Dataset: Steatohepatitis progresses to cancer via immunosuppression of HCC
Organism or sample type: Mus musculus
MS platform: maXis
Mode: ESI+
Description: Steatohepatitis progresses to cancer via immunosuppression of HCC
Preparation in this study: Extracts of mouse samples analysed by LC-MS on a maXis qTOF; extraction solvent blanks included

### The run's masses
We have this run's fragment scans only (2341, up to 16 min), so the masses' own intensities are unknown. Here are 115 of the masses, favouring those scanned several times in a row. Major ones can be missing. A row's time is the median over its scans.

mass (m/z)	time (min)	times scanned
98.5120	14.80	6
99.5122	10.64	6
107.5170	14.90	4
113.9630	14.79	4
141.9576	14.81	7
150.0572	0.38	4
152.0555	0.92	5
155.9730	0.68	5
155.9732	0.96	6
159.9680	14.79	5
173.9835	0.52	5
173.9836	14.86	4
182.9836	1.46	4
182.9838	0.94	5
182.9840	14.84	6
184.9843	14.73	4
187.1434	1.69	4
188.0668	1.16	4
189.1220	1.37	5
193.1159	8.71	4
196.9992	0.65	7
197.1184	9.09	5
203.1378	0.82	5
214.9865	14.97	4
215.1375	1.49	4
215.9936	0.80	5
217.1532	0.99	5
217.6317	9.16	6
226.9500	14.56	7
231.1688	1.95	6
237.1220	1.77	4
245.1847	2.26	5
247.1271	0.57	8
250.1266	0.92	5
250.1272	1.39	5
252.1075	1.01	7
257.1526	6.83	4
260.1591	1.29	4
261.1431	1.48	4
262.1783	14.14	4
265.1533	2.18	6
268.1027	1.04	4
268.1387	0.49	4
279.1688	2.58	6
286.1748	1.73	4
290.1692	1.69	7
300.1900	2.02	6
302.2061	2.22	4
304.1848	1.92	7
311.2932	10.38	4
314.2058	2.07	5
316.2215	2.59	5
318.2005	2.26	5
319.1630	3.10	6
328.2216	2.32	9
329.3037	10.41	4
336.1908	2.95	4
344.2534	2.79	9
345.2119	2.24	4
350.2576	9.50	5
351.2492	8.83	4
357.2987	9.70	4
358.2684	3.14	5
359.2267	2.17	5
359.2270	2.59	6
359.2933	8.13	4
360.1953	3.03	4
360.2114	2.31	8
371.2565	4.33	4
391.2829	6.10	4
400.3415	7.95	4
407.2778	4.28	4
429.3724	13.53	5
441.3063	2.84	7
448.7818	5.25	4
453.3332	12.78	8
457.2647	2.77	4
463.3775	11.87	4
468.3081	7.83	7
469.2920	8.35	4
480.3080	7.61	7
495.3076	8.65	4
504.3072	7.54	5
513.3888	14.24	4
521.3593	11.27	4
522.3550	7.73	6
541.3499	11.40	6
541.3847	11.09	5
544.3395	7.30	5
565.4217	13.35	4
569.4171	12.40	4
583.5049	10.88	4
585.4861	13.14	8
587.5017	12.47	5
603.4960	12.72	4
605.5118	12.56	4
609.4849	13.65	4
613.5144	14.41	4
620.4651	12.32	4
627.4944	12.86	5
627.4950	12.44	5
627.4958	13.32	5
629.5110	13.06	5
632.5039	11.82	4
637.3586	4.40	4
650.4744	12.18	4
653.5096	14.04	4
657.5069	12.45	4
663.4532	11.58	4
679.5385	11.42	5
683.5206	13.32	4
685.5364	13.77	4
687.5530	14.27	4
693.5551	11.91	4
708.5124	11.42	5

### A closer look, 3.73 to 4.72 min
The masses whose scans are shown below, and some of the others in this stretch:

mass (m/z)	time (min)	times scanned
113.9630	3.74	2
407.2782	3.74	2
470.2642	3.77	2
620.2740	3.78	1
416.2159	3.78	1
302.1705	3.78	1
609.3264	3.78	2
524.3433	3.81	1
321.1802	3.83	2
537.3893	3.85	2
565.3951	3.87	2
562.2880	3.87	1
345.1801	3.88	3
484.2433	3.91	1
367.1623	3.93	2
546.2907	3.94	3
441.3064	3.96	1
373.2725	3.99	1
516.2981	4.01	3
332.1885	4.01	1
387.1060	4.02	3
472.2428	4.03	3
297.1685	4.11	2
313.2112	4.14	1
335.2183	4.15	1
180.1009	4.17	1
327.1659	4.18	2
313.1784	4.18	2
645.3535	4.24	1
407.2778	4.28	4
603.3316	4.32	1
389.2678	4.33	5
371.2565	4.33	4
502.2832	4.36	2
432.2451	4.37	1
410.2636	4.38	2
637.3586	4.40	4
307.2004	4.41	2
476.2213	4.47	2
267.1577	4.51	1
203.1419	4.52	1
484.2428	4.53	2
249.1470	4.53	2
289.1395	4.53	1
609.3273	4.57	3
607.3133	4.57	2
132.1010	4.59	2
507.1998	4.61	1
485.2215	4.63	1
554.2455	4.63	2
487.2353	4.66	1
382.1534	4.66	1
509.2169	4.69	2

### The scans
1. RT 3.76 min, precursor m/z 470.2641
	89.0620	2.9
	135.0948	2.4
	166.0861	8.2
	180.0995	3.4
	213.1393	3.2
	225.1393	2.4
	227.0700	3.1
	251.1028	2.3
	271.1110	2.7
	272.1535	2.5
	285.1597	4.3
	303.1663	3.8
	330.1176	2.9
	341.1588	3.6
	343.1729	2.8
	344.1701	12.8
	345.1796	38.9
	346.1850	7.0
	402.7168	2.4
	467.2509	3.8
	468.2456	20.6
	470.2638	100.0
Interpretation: Formula candidates: C26H36N3O5+, score 0.17.

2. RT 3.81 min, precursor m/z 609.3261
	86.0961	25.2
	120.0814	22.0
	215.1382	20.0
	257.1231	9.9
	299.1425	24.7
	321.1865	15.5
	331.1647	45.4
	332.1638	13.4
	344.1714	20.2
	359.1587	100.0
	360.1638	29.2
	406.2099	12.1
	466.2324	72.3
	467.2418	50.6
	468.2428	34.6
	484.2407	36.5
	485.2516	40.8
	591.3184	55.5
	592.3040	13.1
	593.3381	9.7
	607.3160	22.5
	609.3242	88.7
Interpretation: Ion C33H45N4O7+, likely [M+H]+ of C33H44N4O7; structure open. Class: Tetrapyrroles and derivatives.
Assigned peaks: 86.0961 = C5H12N+ | 120.0814 = C8H10N+ | 215.1382 = C10H19N2O3+ | 257.1231 = C10H17N4O4+ | 299.1425 = C22H19O+ | 332.1638 = C22H22NO2+ | 406.2099 = C24H28N3O3+ | 467.2418 = C28H35O6+ | 468.2428 = C26H34N3O5+ | 485.2516 = C28H37O7+ | 591.3184 = C33H43N4O6+ (H2O lost) | 592.3040 = C33H42N3O7+ (NH3 lost) | 609.3242 = precursor

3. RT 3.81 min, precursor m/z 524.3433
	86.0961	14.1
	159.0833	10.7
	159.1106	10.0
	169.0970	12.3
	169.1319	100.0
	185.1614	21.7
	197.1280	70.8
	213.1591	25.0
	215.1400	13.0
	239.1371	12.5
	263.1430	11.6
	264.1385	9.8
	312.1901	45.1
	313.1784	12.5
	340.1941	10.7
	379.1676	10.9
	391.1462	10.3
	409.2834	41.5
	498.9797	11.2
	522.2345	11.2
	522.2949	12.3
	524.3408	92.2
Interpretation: Tentative composition C26H46N5O6+.
Assigned peaks: 86.0961 = C5H12N+ | 169.0970 = C8H13N2O2+ | 169.1319 = C9H17N2O+ | 197.1280 = C10H17N2O2+ | 213.1591 = C11H21N2O2+ | 239.1371 = C12H19N2O3+ | 263.1430 = C19H19O+ | 264.1385 = C18H18NO+ | 312.1901 = C15H26N3O4+ | 340.1941 = C15H26N5O4+ | 524.3408 = precursor
Structure candidates for C26H45N5O6 [M+H]+, most likely first: CC(C)CC(NC(=O)C(N)C(C)C)C(=O)N1CCCC1C(=O)NC(C(=O)N1CCCC1C(=O)O)C(C)C (0.21) | none of these (0.79)

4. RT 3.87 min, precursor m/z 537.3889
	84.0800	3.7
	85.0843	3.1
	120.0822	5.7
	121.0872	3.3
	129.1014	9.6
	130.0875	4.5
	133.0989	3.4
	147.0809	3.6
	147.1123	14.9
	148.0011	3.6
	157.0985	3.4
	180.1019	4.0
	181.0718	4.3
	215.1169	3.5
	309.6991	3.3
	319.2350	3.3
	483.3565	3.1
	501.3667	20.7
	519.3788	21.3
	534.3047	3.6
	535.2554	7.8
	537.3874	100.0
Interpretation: Ion formula C30H53N2O6+; adduct and structure open. Class: Steroids and steroid derivatives.
Assigned peaks: 84.0800 = C5H10N+ | 129.1014 = C6H13N2O+ | 133.0989 = C10H13+ | 147.0809 = C10H11O+ | 147.1123 = C6H15N2O2+ | 157.0985 = C12H13+ | 180.1019 = C10H14NO2+ | 215.1169 = C13H15N2O+ | 319.2350 = C19H31N2O2+ | 483.3565 = C30H47N2O3+ (3 H2O lost) | 501.3667 = C30H49N2O4+ (2 H2O lost) | 519.3788 = C30H51N2O5+ (H2O lost) | 537.3874 = precursor
Structure candidates for C30H52N2O6 [M+H]+, most likely first: Lys-CA, CC(CCC(=O)NC(CCCCN)C(=O)O)C1CCC2C3C(O)CC4CC(O)CCC4(C)C3CC(O)C12C (0.06) | CC(CCC(=O)NCCCCC(N)C(=O)O)C1CCC2C3C(O)C(O)C4CC(O)CCC4(C)C3CCC12C (in silico) (0.05) | Lys-bMCA, CC(CCC(=O)NC(CCCCN)C(=O)O)C1CCC2C3C(O)C(O)C4CC(O)CCC4(C)C3CCC12C (in silico) (0.03) | none of these (0.86)

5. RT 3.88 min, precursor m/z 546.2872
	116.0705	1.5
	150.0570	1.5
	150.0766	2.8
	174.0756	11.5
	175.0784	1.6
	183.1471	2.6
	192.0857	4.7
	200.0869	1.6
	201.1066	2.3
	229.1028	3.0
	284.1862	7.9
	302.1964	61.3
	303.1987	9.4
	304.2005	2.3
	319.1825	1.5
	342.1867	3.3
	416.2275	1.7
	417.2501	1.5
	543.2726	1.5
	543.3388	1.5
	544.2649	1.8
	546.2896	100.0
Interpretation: Level 4: C22H39N7O9 | [M+H]+.
Assigned peaks: 183.1471 = C10H19N2O+ | 546.2896 = precursor

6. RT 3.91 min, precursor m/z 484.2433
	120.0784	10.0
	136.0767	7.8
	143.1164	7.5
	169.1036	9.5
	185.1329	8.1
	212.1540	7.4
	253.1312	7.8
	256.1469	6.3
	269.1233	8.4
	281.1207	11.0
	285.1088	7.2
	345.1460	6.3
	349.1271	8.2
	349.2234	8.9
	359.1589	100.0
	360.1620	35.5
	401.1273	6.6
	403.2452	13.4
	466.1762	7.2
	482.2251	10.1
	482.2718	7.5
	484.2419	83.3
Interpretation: Tentative composition C26H39NNaO4S+. May be an in-source fragment.

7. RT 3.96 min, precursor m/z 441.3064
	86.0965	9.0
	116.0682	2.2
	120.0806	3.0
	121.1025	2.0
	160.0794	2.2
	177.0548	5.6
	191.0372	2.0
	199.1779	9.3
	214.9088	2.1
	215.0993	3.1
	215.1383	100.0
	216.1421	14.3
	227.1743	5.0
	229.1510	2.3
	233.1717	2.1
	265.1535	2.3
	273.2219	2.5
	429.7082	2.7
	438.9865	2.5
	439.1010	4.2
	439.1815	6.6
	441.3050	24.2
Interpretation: Ion C22H41N4O5+, likely [M+H]+ of C22H40N4O5; structure open. Class: Polypeptides.
Assigned peaks: 86.0965 = C5H12N+ | 177.0548 = C10H9O3+ | 199.1779 = C11H23N2O+ | 215.1383 = C10H19N2O3+ | 227.1743 = C12H23N2O2+ | 441.3050 = precursor
Structure candidates for C22H40N4O5 [M+H]+, most likely first: CC(C)CC(N)C(=O)NC(CC(C)C)C(=O)N1CCCC1C(=O)NC(C(=O)O)C(C)C (in silico) (0.05) | CCC(C)C(NC(=O)C(N)CC(C)C)C(=O)N1CCCC1C(=O)NC(C(=O)O)C(C)C (in silico) (0.03) | CCC(C)C(N)C(=O)NC(CC(C)C)C(=O)N1CCCC1C(=O)NC(C(=O)O)C(C)C (in silico) (0.03) | none of these (0.89)

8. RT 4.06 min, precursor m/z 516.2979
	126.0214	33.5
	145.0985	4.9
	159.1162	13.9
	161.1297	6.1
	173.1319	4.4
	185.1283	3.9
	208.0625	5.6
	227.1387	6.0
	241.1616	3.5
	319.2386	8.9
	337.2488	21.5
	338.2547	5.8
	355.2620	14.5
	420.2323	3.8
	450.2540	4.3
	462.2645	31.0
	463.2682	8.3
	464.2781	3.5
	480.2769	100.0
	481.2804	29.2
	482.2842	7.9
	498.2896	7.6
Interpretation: Formula C26H45NO7S, ion [M+H]+. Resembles taurohyocholic acid (CC(CCC(=O)NCCS(=O)(=O)O)C1CCC2C3C(O)C(O)C4CC(O)CCC4(C)C3CCC12C) but not peak for peak; possibly an isomer. The spectrum does not separate it from Taurocholic acid (CC(CCC(=O)NCCS(=O)(=O)O)C1CCC2C3C(O)CC4CC(O)CCC4(C)C3CC(O)C12C). Class: Lipids and lipid-like molecules > Steroids and steroid derivatives.
Assigned peaks: 126.0214 = C2H8NO3S+ | 319.2386 = C24H31+ | 337.2488 = C24H33O+ | 462.2645 = C26H40NO4S+ (3 H2O lost) | 480.2769 = C26H42NO5S+ (2 H2O lost) | 498.2896 = C26H44NO6S+ (H2O lost)

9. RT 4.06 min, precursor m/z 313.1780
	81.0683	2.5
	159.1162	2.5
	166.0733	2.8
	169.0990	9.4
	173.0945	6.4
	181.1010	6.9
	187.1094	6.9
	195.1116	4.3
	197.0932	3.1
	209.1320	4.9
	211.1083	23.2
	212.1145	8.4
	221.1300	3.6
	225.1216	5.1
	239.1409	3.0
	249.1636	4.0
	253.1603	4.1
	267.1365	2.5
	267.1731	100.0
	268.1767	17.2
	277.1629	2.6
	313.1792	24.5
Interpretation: Ion formula C20H25O3+; adduct and structure open.
Assigned peaks: 169.0990 = C13H13+ | 173.0945 = C12H13O+ | 181.1010 = C14H13+ | 187.1094 = C13H15O+ | 209.1320 = C16H17+ | 211.1083 = C15H15O+ | 267.1731 = C19H23O+ (CH2O2 lost) | 313.1792 = precursor

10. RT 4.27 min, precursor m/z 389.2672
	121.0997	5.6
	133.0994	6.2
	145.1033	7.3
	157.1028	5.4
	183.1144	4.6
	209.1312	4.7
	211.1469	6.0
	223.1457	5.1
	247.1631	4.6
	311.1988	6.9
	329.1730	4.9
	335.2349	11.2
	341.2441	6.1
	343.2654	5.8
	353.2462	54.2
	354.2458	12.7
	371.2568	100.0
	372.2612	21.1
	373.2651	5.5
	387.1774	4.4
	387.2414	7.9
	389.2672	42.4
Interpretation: Ion formula C24H37O4+; adduct and structure open. Class: Steroids and steroid derivatives.
Assigned peaks: 121.0997 = C9H13+ | 133.0994 = C10H13+ | 183.1144 = C14H15+ | 209.1312 = C16H17+ | 211.1469 = C16H19+ | 311.1988 = C21H27O2+ | 335.2349 = C24H31O+ (3 H2O lost) | 341.2441 = C23H33O2+ (CH4O2 lost) | 353.2462 = C24H33O2+ (2 H2O lost) | 371.2568 = C24H35O3+ (H2O lost) | 389.2672 = precursor

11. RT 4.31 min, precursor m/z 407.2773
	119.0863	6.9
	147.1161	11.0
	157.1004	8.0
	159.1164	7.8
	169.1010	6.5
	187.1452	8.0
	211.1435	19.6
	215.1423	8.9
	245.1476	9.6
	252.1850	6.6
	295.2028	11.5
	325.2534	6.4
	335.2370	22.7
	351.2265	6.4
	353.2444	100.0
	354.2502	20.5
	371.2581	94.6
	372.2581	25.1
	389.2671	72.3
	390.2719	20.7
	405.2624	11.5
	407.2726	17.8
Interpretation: Ion formula C24H39O5+; adduct and structure open. Class: Steroids and steroid derivatives.
Assigned peaks: 119.0863 = C9H11+ | 147.1161 = C11H15+ | 157.1004 = C12H13+ | 159.1164 = C12H15+ | 169.1010 = C13H13+ | 187.1452 = C14H19+ | 215.1423 = C15H19O+ | 295.2028 = C21H27O+ | 325.2534 = C23H33O+ | 335.2370 = C24H31O+ | 353.2444 = C24H33O2+ (3 H2O lost) | 371.2581 = C24H35O3+ (2 H2O lost) | 389.2671 = C24H37O4+ (H2O lost) | 407.2726 = precursor

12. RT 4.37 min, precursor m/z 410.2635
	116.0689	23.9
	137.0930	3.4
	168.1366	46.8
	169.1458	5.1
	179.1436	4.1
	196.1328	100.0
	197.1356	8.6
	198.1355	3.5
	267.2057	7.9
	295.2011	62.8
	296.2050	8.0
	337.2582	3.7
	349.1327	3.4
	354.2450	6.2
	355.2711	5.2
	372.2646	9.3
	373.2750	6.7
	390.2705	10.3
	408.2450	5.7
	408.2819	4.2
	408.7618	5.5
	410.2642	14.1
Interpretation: Ion C21H36N3O5+, likely [M+H]+ of C21H35N3O5; structure open. Class: Carboxylic acids and derivatives.
Assigned peaks: 116.0689 = C5H10NO2+ | 168.1366 = C10H18NO+ | 179.1436 = C12H19O+ | 196.1328 = C11H18NO2+ | 267.2057 = C15H27N2O2+ | 295.2011 = C16H27N2O3+ | 410.2642 = precursor

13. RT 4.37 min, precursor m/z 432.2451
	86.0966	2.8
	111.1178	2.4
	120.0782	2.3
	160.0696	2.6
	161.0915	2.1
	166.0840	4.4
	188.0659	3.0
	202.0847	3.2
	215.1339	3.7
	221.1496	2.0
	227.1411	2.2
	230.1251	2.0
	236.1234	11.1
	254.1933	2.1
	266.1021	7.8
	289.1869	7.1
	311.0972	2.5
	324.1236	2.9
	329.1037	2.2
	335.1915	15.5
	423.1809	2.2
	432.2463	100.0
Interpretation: Comes out with scan 12, and the two masses fit one molecule, C21H35N3O5, as [M+H]+ there and [M+Na]+ here. The ion is then C21H35N3NaO5+.
Assigned peaks: 86.0966 = C5H12N+ | 111.1178 = C8H15+ | 120.0782 = C6H11NNa+ | 215.1339 = C8H20N2NaO3+ | 266.1021 = C13H16NO5+ | 432.2463 = precursor

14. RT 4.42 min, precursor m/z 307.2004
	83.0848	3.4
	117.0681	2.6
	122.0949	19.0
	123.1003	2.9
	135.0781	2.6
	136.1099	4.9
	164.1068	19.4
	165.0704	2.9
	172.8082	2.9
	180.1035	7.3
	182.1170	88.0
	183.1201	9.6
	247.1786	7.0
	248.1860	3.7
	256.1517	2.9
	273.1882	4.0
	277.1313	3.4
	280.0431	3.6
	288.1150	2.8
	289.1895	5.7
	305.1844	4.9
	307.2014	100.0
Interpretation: Ion C17H27N2O3+, likely [M+H]+ of C17H26N2O3; structure open.
Assigned peaks: 122.0949 = C8H12N+ | 136.1099 = C9H14N+ | 164.1068 = C10H14NO+ | 182.1170 = C10H16NO2+ | 247.1786 = C15H23N2O+ (C2H4O2 lost) | 289.1895 = C17H25N2O2+ (H2O lost) | 307.2014 = precursor

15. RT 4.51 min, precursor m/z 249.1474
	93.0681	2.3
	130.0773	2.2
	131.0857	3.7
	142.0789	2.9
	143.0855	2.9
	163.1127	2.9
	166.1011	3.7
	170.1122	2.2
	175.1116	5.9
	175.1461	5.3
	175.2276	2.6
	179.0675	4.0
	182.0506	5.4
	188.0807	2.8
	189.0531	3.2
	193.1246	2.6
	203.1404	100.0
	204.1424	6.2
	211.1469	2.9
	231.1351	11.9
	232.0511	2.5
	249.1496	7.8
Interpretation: Ion formula C15H21O3+; adduct and structure open.
Assigned peaks: 175.1116 = C12H15O+ (C3H6O2 lost) | 175.1461 = C13H19+ (C2H2O3 lost) | 179.0675 = C10H11O3+ (C5H10 lost) | 203.1404 = C14H19O+ (CH2O2 lost) | 231.1351 = C15H19O2+ (H2O lost) | 249.1496 = precursor

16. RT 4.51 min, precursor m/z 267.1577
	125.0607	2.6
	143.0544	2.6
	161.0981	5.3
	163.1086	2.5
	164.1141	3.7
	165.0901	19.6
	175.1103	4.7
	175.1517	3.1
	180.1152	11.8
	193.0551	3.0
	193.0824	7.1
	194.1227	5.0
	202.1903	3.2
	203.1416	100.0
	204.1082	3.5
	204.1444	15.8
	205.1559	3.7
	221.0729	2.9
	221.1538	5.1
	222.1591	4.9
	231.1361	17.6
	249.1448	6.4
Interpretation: Ion C15H23O4+, likely [M+H]+ of C15H22O4; structure open.
Assigned peaks: 165.0901 = C10H13O2+ | 175.1103 = C12H15O+ (C3H8O3 lost) | 203.1416 = C14H19O+ (CH2O2 + H2O lost) | 221.1538 = C14H21O2+ (CH2O2 lost) | 231.1361 = C15H19O2+ (2 H2O lost) | 249.1448 = C15H21O3+ (H2O lost)

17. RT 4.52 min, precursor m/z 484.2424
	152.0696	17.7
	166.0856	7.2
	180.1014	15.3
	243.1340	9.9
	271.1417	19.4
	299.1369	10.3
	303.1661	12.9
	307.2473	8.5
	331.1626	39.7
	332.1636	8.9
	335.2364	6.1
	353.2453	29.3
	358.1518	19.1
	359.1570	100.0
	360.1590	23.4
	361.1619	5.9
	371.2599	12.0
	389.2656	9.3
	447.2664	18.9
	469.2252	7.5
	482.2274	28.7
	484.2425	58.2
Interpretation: Tentative composition C26H34N3O6+. This spectrum alone may not be enough to confirm it.
Assigned peaks: 152.0696 = C8H10NO2+ | 166.0856 = C9H12NO2+ | 180.1014 = C10H14NO2+ | 271.1417 = C16H19N2O2+ | 299.1369 = C17H19N2O3+ | 331.1626 = C18H23N2O4+ | 335.2364 = C24H31O+ | 353.2453 = C24H33O2+ | 359.1570 = C19H23N2O5+ | 484.2425 = precursor

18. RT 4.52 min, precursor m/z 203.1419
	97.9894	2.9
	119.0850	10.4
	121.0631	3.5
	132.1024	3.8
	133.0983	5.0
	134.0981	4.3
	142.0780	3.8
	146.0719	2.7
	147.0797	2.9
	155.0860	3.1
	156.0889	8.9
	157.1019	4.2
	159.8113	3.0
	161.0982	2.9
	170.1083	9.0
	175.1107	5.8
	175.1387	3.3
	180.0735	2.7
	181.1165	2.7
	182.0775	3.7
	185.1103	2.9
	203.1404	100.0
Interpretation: Tentative composition C14H19O+.

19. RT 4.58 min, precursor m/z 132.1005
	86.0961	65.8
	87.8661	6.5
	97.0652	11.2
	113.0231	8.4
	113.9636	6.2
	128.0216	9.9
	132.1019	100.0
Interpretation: Ion C6H14NO2+, likely [M+H]+ of C6H13NO2; structure open. Class: Carboxylic acids and derivatives.
Assigned peaks: 86.0961 = C5H12N+ (CH2O2 lost) | 97.0652 = C6H9O+ (H2O + NH3 lost) | 132.1019 = precursor
Structure candidates for C6H13NO2 [M+H]+, most likely first: Isoleucine, CCC(C)C(N)C(=O)O (0.19) | Leucine, CC(C)CC(N)C(=O)O (0.05) | none of these (0.76)

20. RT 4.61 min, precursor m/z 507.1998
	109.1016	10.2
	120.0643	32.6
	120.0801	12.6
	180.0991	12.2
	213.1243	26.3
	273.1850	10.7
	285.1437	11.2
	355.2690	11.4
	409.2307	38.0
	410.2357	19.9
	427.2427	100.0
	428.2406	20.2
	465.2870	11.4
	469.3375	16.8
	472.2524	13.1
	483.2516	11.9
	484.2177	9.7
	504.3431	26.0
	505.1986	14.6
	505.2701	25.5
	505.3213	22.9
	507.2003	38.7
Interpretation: Precursor loses SO3 to 427.2427. Low-mass fragments fit 120.0643 C4H10NO3+, 109.1016 C8H13+.

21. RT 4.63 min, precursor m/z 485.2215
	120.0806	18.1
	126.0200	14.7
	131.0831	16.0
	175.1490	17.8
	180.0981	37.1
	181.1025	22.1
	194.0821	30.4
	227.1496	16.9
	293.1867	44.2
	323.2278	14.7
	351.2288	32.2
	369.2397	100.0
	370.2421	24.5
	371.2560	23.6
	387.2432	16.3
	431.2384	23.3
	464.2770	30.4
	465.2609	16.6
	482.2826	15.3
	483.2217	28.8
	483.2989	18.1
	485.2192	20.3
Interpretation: Precursor loses H3PO4 to 387.2432. Low-mass fragments fit 120.0806 C8H10N+. Possible markers: 120.0806 (phenylalanine immonium).

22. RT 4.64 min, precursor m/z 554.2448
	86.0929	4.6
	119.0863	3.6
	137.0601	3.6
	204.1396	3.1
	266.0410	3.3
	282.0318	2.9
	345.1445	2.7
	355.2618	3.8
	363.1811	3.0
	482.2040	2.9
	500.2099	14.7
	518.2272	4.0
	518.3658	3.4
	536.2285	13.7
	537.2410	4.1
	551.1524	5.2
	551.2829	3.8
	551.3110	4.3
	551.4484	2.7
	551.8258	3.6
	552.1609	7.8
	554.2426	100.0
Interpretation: Precursor loses 2 H2O to 518.2272, 3 H2O to 500.2099.

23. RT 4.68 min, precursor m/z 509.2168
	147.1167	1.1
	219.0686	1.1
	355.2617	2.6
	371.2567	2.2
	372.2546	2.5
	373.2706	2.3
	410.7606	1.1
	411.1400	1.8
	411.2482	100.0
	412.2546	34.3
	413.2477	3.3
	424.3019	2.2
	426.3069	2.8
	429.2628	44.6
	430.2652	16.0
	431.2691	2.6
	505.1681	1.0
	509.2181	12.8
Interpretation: Ion C24H38NaO8S+, likely [M+Na]+ of C24H38O8S; structure open. Class: Steroids and steroid derivatives.
Assigned peaks: 411.2482 = C24H36NaO4+ (H2O4S lost) | 429.2628 = C24H38NaO5+ (SO3 lost) | 509.2181 = precursor
Structure candidates for C24H38O8S [M+Na]+, most likely first: CC(CCC(=O)O)C1CCC2C3C(O)CC4CC(OS(=O)(=O)O)CCC4(C)C3CC(=O)C12C (in silico) (0.13) | CC(CCC(=O)O)C1CCC2C3C(OS(=O)(=O)O)CC4CC(=O)CCC4(C)C3CC(O)C12C (0.13) | CC(CCC(=O)O)C1CCC2C3C(=O)CC4CC(O)CCC4(C)C3CC(OS(=O)(=O)O)C12C (in silico) (0.03) | none of these (0.71)

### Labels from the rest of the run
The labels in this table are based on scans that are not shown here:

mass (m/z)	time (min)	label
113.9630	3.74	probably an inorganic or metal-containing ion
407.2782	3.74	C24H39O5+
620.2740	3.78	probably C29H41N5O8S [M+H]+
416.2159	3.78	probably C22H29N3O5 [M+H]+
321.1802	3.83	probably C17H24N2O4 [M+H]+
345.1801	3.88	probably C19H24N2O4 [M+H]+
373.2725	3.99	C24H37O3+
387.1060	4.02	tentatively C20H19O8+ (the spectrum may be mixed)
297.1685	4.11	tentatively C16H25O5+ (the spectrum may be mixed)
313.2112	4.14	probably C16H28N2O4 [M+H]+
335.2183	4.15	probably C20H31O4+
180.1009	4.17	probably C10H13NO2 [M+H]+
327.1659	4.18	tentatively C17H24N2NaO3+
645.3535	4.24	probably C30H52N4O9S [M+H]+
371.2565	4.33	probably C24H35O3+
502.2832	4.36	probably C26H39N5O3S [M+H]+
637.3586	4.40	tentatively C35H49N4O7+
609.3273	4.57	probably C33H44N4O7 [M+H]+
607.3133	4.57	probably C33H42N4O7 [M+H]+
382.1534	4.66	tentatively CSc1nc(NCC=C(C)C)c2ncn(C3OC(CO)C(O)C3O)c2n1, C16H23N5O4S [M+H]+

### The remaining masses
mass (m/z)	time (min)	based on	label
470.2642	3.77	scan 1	unknown
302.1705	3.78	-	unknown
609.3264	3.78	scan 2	probably C33H44N4O7 [M+H]+
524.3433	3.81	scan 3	tentatively C26H46N5O6+
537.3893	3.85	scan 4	C30H53N2O6+
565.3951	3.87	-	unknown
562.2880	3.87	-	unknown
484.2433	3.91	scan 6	tentatively C26H39NNaO4S+
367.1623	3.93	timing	probably [M+Na]+ of the molecule that gives 345.1801 (C19H24N2O4)
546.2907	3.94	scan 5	probably C22H39N7O9 [M+H]+
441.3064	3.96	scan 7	probably C22H40N4O5 [M+H]+
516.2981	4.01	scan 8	tentatively taurohyocholic acid or an isomer, C26H45NO7S [M+H]+
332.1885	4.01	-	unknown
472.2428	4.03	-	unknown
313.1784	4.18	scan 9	C20H25O3+
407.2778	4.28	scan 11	C24H39O5+
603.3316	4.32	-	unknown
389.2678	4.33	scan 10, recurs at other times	C24H37O4+ (perhaps background, or a peak's tail)
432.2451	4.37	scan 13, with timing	probably [M+Na]+ of the molecule that gives 410.2636 (C21H35N3O5)
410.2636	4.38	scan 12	probably C21H35N3O5 [M+H]+
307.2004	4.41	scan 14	probably C17H26N2O3 [M+H]+
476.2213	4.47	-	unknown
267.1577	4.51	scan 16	probably C15H22O4 [M+H]+
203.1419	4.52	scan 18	tentatively C14H19O+
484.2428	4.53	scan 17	tentatively C26H34N3O6+
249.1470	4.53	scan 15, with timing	probably [M+H-H2O]+ of the molecule that gives 267.1577 (C15H22O4)
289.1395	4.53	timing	probably [M+Na]+ of the molecule that gives 267.1577 (C15H22O4)
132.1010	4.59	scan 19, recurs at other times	probably C6H13NO2 [M+H]+ (perhaps background, or a peak's tail)
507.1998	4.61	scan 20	unknown
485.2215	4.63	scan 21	unknown
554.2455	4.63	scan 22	unknown
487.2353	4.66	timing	probably [M+H]+ of the molecule that gives 509.2169 (C24H38O8S)
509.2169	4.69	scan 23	probably C24H38O8S [M+Na]+

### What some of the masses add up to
- At 3.88 min, 2 masses probably come from one molecule, C19H24N2O4: 345.1801 [M+H]+ and 367.1623 [M+Na]+.
- At 4.38 min, 2 masses probably come from one molecule, C21H35N3O5: 410.2636 [M+H]+ and 432.2451 [M+Na]+.
- At 4.51 min, 3 masses probably come from one molecule, C15H22O4: 267.1577 [M+H]+, 289.1395 [M+Na]+ and 249.1470 [M+H-H2O]+.
- At 4.69 min, 2 masses probably come from one molecule, C24H38O8S: 509.2169 [M+Na]+ and 487.2353 [M+H]+.